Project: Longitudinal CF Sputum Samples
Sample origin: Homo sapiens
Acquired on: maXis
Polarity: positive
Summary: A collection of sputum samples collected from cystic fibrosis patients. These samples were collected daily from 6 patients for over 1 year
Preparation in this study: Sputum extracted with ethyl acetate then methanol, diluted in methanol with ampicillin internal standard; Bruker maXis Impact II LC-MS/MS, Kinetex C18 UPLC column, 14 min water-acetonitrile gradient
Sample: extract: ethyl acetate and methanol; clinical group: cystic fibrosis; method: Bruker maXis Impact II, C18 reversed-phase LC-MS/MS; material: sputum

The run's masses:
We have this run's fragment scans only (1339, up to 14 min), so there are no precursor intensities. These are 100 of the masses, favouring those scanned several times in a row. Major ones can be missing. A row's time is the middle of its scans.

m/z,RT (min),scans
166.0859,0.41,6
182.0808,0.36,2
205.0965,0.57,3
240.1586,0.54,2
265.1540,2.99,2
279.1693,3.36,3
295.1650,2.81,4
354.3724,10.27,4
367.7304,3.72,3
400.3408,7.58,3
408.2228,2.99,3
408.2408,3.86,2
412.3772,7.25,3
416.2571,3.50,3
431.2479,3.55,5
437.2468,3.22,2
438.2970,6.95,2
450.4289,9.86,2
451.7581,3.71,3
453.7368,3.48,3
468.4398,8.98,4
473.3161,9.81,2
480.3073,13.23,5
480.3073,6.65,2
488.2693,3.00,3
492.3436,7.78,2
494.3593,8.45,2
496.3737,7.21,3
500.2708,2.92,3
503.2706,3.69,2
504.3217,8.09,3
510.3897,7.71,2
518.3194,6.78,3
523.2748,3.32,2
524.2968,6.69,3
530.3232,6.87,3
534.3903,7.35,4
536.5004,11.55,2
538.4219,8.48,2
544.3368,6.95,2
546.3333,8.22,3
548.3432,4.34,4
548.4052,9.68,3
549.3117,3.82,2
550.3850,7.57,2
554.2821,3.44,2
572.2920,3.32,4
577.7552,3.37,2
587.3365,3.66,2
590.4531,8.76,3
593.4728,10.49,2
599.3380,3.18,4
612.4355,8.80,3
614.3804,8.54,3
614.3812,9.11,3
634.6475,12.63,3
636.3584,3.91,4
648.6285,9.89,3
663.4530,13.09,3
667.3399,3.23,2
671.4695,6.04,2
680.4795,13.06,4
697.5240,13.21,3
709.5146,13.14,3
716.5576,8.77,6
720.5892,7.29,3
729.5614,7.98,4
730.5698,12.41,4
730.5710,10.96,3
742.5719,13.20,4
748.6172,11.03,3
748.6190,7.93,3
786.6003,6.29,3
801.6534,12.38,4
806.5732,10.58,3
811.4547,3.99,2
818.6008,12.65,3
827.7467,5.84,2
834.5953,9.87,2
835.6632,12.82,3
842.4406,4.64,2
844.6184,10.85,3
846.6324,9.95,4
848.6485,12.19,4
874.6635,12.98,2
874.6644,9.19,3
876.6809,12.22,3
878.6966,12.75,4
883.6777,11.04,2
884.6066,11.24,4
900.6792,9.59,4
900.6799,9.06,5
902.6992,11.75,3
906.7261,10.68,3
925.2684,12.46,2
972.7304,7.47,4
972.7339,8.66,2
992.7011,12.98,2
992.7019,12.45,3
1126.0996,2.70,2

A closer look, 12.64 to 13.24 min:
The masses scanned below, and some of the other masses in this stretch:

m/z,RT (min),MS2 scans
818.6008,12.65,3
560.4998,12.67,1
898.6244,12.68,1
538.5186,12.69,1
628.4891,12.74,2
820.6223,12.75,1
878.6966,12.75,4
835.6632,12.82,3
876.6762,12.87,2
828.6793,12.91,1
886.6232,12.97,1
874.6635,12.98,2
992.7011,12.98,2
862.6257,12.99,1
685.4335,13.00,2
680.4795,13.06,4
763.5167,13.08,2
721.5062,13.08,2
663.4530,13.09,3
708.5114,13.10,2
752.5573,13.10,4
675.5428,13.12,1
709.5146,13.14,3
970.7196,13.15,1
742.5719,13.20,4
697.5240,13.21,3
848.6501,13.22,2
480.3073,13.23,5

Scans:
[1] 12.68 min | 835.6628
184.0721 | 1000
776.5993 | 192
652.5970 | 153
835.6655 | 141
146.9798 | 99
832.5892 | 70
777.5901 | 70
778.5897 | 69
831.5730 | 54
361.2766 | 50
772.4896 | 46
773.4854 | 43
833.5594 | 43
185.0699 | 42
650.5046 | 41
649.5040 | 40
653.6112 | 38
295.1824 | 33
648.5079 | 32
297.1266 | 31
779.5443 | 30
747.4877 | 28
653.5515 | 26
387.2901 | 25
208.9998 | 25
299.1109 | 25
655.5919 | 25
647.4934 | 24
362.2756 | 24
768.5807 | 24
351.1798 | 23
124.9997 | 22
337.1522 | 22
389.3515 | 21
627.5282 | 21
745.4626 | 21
Ion formula C47H93N2NaO6P+; adduct and structure open. Likely class: Sphingolipids.
Peaks:
  m/z 652.5970 C42H79NNaO2+
  m/z 835.6655 C47H93N2NaO6P+ precursor

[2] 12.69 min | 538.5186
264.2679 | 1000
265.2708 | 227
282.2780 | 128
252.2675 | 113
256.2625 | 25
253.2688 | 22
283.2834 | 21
ceramide; Cer 18:1;O2/16:0; C34H67NO3; [M+H]+.
Peaks:
  m/z 252.2675 C17H34N+
  m/z 264.2679 C18H34N+
  m/z 282.2780 C18H36NO+

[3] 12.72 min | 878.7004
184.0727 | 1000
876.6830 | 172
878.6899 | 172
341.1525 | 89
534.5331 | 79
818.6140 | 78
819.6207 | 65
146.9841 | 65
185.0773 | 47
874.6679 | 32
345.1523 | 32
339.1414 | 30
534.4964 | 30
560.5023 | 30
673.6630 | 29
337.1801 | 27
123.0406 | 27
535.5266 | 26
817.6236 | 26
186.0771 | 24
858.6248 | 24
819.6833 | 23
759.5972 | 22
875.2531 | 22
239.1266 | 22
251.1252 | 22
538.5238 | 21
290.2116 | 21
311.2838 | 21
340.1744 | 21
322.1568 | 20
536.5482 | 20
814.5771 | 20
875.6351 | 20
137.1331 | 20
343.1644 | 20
C52H97NO7P+; most likely C52H96NO7P as [M+H]+. No structure assigned. A better scan would help confirm this.
Peaks:
  m/z 146.9841 C4H4O4P+
  m/z 878.6899 C52H97NO7P+ precursor

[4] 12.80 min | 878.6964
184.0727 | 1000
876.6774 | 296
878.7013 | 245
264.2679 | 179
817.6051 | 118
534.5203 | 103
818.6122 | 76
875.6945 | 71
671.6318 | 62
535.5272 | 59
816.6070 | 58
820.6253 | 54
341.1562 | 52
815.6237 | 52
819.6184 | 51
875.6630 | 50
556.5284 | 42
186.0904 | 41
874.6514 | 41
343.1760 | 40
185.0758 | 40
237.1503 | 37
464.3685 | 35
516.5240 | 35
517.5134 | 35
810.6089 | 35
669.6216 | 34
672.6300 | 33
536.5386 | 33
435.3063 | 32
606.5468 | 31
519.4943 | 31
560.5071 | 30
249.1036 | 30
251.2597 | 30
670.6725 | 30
Probably PC O-44:5, C52H96NO7P, as [M+H]+.
Peaks:
  m/z 186.0904 C12H12NO+
  m/z 264.2679 C18H34N+
  m/z 556.5284 C34H70NO4+
  m/z 671.6318 C45H83O3+
  m/z 878.7013 C52H97NO7P+ precursor

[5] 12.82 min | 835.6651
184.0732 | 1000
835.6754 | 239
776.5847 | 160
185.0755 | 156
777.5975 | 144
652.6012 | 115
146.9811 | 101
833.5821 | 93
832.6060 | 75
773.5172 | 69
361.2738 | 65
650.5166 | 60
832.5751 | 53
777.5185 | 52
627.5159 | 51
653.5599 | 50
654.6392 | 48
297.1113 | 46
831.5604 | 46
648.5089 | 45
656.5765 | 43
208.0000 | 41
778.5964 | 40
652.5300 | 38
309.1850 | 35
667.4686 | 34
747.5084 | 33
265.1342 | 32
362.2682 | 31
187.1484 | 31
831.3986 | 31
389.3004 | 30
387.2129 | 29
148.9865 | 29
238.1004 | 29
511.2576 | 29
C49H92N2O6P+; most likely C49H91N2O6P as [M+H]+. No structure assigned. Likely class: Sphingolipids.
Peaks:
  m/z 208.0000 C5H7NO6P+
  m/z 361.2738 C23H37O3+
  m/z 648.5089 C39H71NO4P+
  m/z 652.6012 C44H78NO2+
  m/z 656.5765 C46H74NO+
  m/z 835.6754 C49H92N2O6P+ precursor

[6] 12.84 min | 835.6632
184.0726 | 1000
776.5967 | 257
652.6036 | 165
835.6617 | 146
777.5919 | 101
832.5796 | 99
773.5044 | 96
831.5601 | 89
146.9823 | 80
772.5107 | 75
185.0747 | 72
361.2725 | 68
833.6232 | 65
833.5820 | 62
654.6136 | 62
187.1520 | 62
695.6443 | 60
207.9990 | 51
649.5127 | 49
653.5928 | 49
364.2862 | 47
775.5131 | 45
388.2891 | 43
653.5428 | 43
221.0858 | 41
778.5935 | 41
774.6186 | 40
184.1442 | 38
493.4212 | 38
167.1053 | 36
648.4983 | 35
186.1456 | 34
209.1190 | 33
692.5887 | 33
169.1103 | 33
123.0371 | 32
Ion formula C47H93N2NaO6P+; adduct and structure open. Likely class: Sphingolipids. A better scan would help confirm this.
Peaks:
  m/z 146.9823 C2H5NaO4P+
  m/z 653.5928 C41H78N2NaO2+
  m/z 654.6136 C42H81NNaO2+
  m/z 835.6617 C47H93N2NaO6P+ precursor

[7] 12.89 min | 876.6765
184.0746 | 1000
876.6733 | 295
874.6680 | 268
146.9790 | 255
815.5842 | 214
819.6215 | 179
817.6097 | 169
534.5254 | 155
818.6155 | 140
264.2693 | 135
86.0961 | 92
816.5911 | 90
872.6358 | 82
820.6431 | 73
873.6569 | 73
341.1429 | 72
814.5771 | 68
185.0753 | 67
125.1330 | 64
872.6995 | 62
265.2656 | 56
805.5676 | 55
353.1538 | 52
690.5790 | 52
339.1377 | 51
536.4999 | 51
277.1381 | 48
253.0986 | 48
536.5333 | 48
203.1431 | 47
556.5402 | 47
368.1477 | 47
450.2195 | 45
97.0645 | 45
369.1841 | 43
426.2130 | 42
Tentative composition C52H93NO7P+. What was isolated is the M+2 isotope of that ion.

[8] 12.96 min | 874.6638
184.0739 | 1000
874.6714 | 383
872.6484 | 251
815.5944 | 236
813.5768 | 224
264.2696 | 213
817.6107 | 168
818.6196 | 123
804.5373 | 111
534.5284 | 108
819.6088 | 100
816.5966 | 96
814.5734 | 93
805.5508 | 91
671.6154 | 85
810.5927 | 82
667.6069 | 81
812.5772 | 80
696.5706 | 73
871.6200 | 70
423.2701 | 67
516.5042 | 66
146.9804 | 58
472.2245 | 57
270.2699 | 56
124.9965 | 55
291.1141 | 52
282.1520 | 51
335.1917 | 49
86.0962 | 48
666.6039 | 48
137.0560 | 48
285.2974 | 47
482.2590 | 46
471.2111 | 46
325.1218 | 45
Tentative composition C52H93NO7P+.
Peaks:
  m/z 86.0962 C5H12N+
  m/z 291.1141 C16H20O3P+
  m/z 325.1218 C23H17O2+
  m/z 815.5944 C49H84O7P+
  m/z 817.6107 C49H86O7P+
  m/z 874.6714 C52H93NO7P+ precursor

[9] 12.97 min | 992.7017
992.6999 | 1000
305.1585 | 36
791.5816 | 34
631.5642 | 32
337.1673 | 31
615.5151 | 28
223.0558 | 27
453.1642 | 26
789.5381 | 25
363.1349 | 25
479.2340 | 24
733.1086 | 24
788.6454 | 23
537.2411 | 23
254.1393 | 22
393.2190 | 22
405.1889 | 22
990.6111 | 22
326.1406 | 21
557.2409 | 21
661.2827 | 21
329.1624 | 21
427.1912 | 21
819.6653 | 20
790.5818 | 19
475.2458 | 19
Tentatively the lipid Hex2Cer 42:3;O2 (C54H99NO13, [M+Na]+). Another ion of the same compound would help confirm this.
Peaks:
  m/z 305.1585 C14H25O7+
  m/z 329.1624 C19H23NO4+•
  m/z 337.1673 C21H23NO3+•
  m/z 557.2409 C24H40NNaO12+•
  m/z 791.5816 C41H84NaO12+
  m/z 819.6653 C48H92NaO8+
  m/z 992.6999 C54H99NNaO13+ precursor

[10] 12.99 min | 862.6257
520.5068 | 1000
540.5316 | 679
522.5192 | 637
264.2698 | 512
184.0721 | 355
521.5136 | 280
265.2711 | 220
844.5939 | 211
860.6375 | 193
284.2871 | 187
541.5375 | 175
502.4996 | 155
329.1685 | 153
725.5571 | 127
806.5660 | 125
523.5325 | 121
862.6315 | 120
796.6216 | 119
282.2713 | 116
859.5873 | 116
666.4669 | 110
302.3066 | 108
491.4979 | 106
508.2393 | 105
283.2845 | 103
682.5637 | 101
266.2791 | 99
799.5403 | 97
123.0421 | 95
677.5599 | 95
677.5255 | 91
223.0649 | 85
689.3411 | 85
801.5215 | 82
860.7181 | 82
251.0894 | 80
Losses from the precursor: C4H8 to 806.5660, C6H12O6 to 682.5637.

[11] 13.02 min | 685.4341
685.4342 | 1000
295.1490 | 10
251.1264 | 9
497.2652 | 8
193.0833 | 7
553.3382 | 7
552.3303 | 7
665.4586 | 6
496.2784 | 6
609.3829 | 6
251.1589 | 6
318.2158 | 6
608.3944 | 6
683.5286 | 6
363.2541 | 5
Ion formula C42H63NaO4P+; adduct and structure open. Another ion of the same compound would help confirm this.

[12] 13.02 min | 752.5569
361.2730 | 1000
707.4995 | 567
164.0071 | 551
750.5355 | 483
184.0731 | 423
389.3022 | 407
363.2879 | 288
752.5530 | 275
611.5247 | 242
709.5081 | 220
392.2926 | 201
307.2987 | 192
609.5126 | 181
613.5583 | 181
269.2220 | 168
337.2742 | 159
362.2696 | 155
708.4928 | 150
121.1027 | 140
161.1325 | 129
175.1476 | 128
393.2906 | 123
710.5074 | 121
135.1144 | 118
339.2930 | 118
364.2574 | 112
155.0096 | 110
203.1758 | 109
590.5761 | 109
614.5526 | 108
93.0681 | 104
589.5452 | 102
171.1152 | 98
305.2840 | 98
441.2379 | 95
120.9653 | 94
Tentative composition C43H79NO7P+. Likely class: Glycerophospholipids.
Peaks:
  m/z 155.0096 C3H8O5P+
  m/z 161.1325 C12H17+
  m/z 175.1476 C13H19+
  m/z 305.2840 C21H37O+
  m/z 307.2987 C21H39O+
  m/z 337.2742 C21H37O3+
  m/z 361.2730 C23H37O3+
  m/z 362.2696 C22H36NO3+
  m/z 363.2879 C23H39O3+
  m/z 441.2379 C23H38O6P+
  m/z 707.4995 C41H72O7P+
  m/z 708.4928 C40H71NO7P+
  m/z 710.5074 C40H73NO7P+
  m/z 752.5530 C43H79NO7P+ precursor

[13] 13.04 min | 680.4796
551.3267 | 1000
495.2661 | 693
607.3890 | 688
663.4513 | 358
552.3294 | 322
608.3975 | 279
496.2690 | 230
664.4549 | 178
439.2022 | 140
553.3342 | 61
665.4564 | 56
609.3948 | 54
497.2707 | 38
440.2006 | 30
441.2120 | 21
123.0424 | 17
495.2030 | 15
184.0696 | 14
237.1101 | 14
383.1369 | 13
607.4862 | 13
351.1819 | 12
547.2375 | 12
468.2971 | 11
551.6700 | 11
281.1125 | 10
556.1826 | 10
[M+NH4]+ of C42H63O4P; best candidate, uncertain: Tris(2,4-di-tert-butylphenyl)phosphate, CC(C)(C)c1ccc(OP(=O)(Oc2ccc(C(C)(C)C)cc2C(C)(C)C)Oc2ccc(C(C)(C)C)cc2C(C)(C)C)c(C(C)(C)C)c1. Likely class: Organic phosphoric acids and derivatives.
Peaks:
  m/z 439.2022 C26H32O4P+
  m/z 495.2661 C30H40O4P+
  m/z 551.3267 C34H48O4P+
  m/z 607.3890 C38H56O4P+
  m/z 608.3975 C38H57O4P+•
  m/z 663.4513 C42H64O4P+
Chance of each structure for C42H63O4P [M+NH4]+:
  0.63 Tris(2,4-di-tert-butylphenyl)phosphate, CC(C)(C)c1ccc(OP(=O)(Oc2ccc(C(C)(C)C)cc2C(C)(C)C)Oc2ccc(C(C)(C)C)cc2C(C)(C)C)c(C(C)(C)C)c1
  0.37 not listed

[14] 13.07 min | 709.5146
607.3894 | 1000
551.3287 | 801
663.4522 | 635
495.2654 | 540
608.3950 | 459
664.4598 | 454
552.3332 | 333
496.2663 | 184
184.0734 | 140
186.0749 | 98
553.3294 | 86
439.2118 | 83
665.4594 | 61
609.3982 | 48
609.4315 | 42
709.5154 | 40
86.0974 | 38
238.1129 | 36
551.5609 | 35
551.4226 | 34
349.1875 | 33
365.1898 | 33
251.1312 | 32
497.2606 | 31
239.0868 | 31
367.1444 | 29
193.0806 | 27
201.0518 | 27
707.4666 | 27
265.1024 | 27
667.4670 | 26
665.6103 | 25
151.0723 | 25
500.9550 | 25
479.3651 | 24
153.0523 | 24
Tentative composition C41H74O7P+. Another ion of the same compound would help confirm this. Some main peaks are unassigned, so the spectrum may be mixed.

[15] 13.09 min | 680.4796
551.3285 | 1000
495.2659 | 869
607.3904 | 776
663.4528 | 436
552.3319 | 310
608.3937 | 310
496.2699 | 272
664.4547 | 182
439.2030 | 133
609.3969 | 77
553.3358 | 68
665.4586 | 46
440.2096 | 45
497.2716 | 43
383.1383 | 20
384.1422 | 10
[M+NH4]+ of C42H63O4P; best candidate, uncertain: Tris(2,4-di-tert-butylphenyl)phosphate, CC(C)(C)c1ccc(OP(=O)(Oc2ccc(C(C)(C)C)cc2C(C)(C)C)Oc2ccc(C(C)(C)C)cc2C(C)(C)C)c(C(C)(C)C)c1. Likely class: Organic phosphoric acids and derivatives.
Peaks:
  m/z 439.2030 C26H32O4P+
  m/z 495.2659 C30H40O4P+
  m/z 551.3285 C34H48O4P+
  m/z 607.3904 C38H56O4P+
  m/z 663.4528 C42H64O4P+
Chance of each structure for C42H63O4P [M+NH4]+:
  0.63 Tris(2,4-di-tert-butylphenyl)phosphate, CC(C)(C)c1ccc(OP(=O)(Oc2ccc(C(C)(C)C)cc2C(C)(C)C)Oc2ccc(C(C)(C)C)cc2C(C)(C)C)c(C(C)(C)C)c1
  0.37 not listed

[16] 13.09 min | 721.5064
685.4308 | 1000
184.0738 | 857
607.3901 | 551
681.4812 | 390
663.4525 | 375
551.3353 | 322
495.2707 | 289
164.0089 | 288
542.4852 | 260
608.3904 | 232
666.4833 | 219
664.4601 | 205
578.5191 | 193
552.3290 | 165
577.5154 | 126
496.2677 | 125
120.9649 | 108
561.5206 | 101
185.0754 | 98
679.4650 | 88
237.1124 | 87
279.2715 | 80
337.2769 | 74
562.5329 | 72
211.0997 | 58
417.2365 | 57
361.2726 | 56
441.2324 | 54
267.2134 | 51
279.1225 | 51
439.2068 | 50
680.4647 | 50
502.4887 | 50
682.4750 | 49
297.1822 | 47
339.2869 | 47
Tentative composition C44H70N2O4P+. Another ion of the same compound would help confirm this.

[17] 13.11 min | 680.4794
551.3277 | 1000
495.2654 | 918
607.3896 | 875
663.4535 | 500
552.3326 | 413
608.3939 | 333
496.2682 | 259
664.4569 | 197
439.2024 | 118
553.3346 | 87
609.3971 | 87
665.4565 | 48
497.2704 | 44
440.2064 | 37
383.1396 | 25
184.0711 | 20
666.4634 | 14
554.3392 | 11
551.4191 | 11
[M+NH4]+ of C42H63O4P; best candidate, uncertain: Tris(2,4-di-tert-butylphenyl)phosphate, CC(C)(C)c1ccc(OP(=O)(Oc2ccc(C(C)(C)C)cc2C(C)(C)C)Oc2ccc(C(C)(C)C)cc2C(C)(C)C)c(C(C)(C)C)c1. Likely class: Organic phosphoric acids and derivatives.
Peaks:
  m/z 439.2024 C26H32O4P+
  m/z 495.2654 C30H40O4P+
  m/z 551.3277 C34H48O4P+
  m/z 607.3896 C38H56O4P+
  m/z 663.4535 C42H64O4P+
Chance of each structure for C42H63O4P [M+NH4]+:
  0.63 Tris(2,4-di-tert-butylphenyl)phosphate, CC(C)(C)c1ccc(OP(=O)(Oc2ccc(C(C)(C)C)cc2C(C)(C)C)Oc2ccc(C(C)(C)C)cc2C(C)(C)C)c(C(C)(C)C)c1
  0.37 not listed

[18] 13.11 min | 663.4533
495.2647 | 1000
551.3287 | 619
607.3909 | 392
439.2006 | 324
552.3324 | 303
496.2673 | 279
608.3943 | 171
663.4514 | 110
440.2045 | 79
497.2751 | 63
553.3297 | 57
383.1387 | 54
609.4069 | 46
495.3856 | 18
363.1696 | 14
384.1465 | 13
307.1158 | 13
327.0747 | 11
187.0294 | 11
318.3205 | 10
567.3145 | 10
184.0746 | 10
Appears at about the same time as scan 13, and the two masses fit one molecule, C42H63O4P, as [M+NH4]+ there and [M+H]+ here. Neutral formula C42H63O4P ([M+H]+); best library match Tris(2,4-di-tert-butylphenyl)phosphate, SMILES CC(C)(C)c1ccc(OP(=O)(Oc2ccc(C(C)(C)C)cc2C(C)(C)C)Oc2ccc(C(C)(C)C)cc2C(C)(C)C)c(C(C)(C)C)c1. (Organic acids and derivatives > Organic phosphoric acids and derivatives).
Peaks:
  m/z 383.1387 C22H24O4P+
  m/z 439.2006 C26H32O4P+
  m/z 495.2647 C30H40O4P+
  m/z 551.3287 C34H48O4P+
  m/z 607.3909 C38H56O4P+
  m/z 663.4514 C42H64O4P+ precursor

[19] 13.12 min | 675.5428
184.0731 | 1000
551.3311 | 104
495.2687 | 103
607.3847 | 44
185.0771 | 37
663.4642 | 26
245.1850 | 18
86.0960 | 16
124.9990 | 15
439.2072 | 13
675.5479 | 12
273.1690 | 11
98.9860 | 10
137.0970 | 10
Fragments are those of a sphingomyelin. Mass fits SM 32:1;O2, C37H75N2O6P, as [M+H]+.

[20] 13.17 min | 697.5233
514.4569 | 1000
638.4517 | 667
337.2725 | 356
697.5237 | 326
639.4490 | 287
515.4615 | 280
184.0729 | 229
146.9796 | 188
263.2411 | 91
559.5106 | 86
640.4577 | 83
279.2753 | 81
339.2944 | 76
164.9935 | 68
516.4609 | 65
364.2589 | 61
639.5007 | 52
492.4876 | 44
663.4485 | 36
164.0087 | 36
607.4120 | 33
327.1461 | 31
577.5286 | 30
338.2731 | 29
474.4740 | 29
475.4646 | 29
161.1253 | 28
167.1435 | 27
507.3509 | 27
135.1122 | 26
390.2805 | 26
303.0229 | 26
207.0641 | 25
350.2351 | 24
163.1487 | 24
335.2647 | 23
C37H75N2NaO6P+; most likely C37H75N2O6P as [M+Na]+. No structure assigned.
Peaks:
  m/z 279.2753 C16H36N2Na+
  m/z 514.4569 C32H61NNaO2+
  m/z 638.4517 C34H66NNaO6P+
  m/z 697.5237 C37H75N2NaO6P+ precursor

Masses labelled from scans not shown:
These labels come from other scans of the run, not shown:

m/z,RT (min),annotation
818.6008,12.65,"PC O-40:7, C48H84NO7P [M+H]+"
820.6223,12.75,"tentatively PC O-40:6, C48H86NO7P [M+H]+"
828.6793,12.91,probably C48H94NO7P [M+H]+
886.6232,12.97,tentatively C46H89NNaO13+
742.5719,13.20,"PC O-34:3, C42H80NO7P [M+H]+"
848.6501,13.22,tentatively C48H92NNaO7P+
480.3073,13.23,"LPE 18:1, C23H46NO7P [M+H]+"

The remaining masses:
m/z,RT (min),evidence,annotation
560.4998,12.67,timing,probably [M+Na]+ of the molecule that gives 538.5186 (Cer 18:1;O2/16:0)
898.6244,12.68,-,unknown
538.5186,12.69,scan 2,"Cer 18:1;O2/16:0, C34H67NO3 [M+H]+"
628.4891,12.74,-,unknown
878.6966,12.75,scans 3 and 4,"likely PC O-44:5, C52H96NO7P [M+H]+"
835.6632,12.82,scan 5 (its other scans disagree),probably C49H91N2O6P [M+H]+
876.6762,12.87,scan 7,perhaps an isotope peak of C52H93NO7P+
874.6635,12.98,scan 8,tentatively C52H93NO7P+
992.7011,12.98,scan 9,"tentatively Hex2Cer 42:3;O2, C54H99NO13 [M+Na]+"
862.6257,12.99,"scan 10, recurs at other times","unknown (perhaps background, or a peak's tail)"
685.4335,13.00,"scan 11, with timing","probably [M+Na]+ of the molecule that gives 663.4530 (putatively Tris(2,4-di-tert-butylphenyl)phosphate), usually a lab contaminant"
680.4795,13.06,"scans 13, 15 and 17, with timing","probably [M+NH4]+ of the molecule that gives 663.4530 (putatively Tris(2,4-di-tert-butylphenyl)phosphate), usually a lab contaminant"
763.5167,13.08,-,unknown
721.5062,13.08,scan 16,tentatively C44H70N2O4P+
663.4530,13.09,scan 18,"putatively Tris(2,4-di-tert-butylphenyl)phosphate, C42H63O4P [M+H]+, usually a lab contaminant"
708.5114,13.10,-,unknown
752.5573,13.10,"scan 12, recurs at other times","tentatively C43H79NO7P+ (perhaps background, or a peak's tail)"
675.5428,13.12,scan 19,"SM 32:1;O2, C37H75N2O6P [M+H]+"
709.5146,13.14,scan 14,tentatively C41H74O7P+ (the spectrum may be mixed)
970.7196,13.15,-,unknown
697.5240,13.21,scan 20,probably C37H75N2O6P [M+Na]+

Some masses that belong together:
- At 12.69 min, 2 masses probably come from one molecule, Cer 18:1;O2/16:0 (C34H67NO3): 538.5186 [M+H]+ and 560.4998 [M+Na]+.
- At 13.09 min, 3 masses probably come from one molecule, putatively Tris(2,4-di-tert-butylphenyl)phosphate (C42H63O4P), usually a lab contaminant: 663.4530 [M+H]+, 685.4335 [M+Na]+ and 680.4795 [M+NH4]+.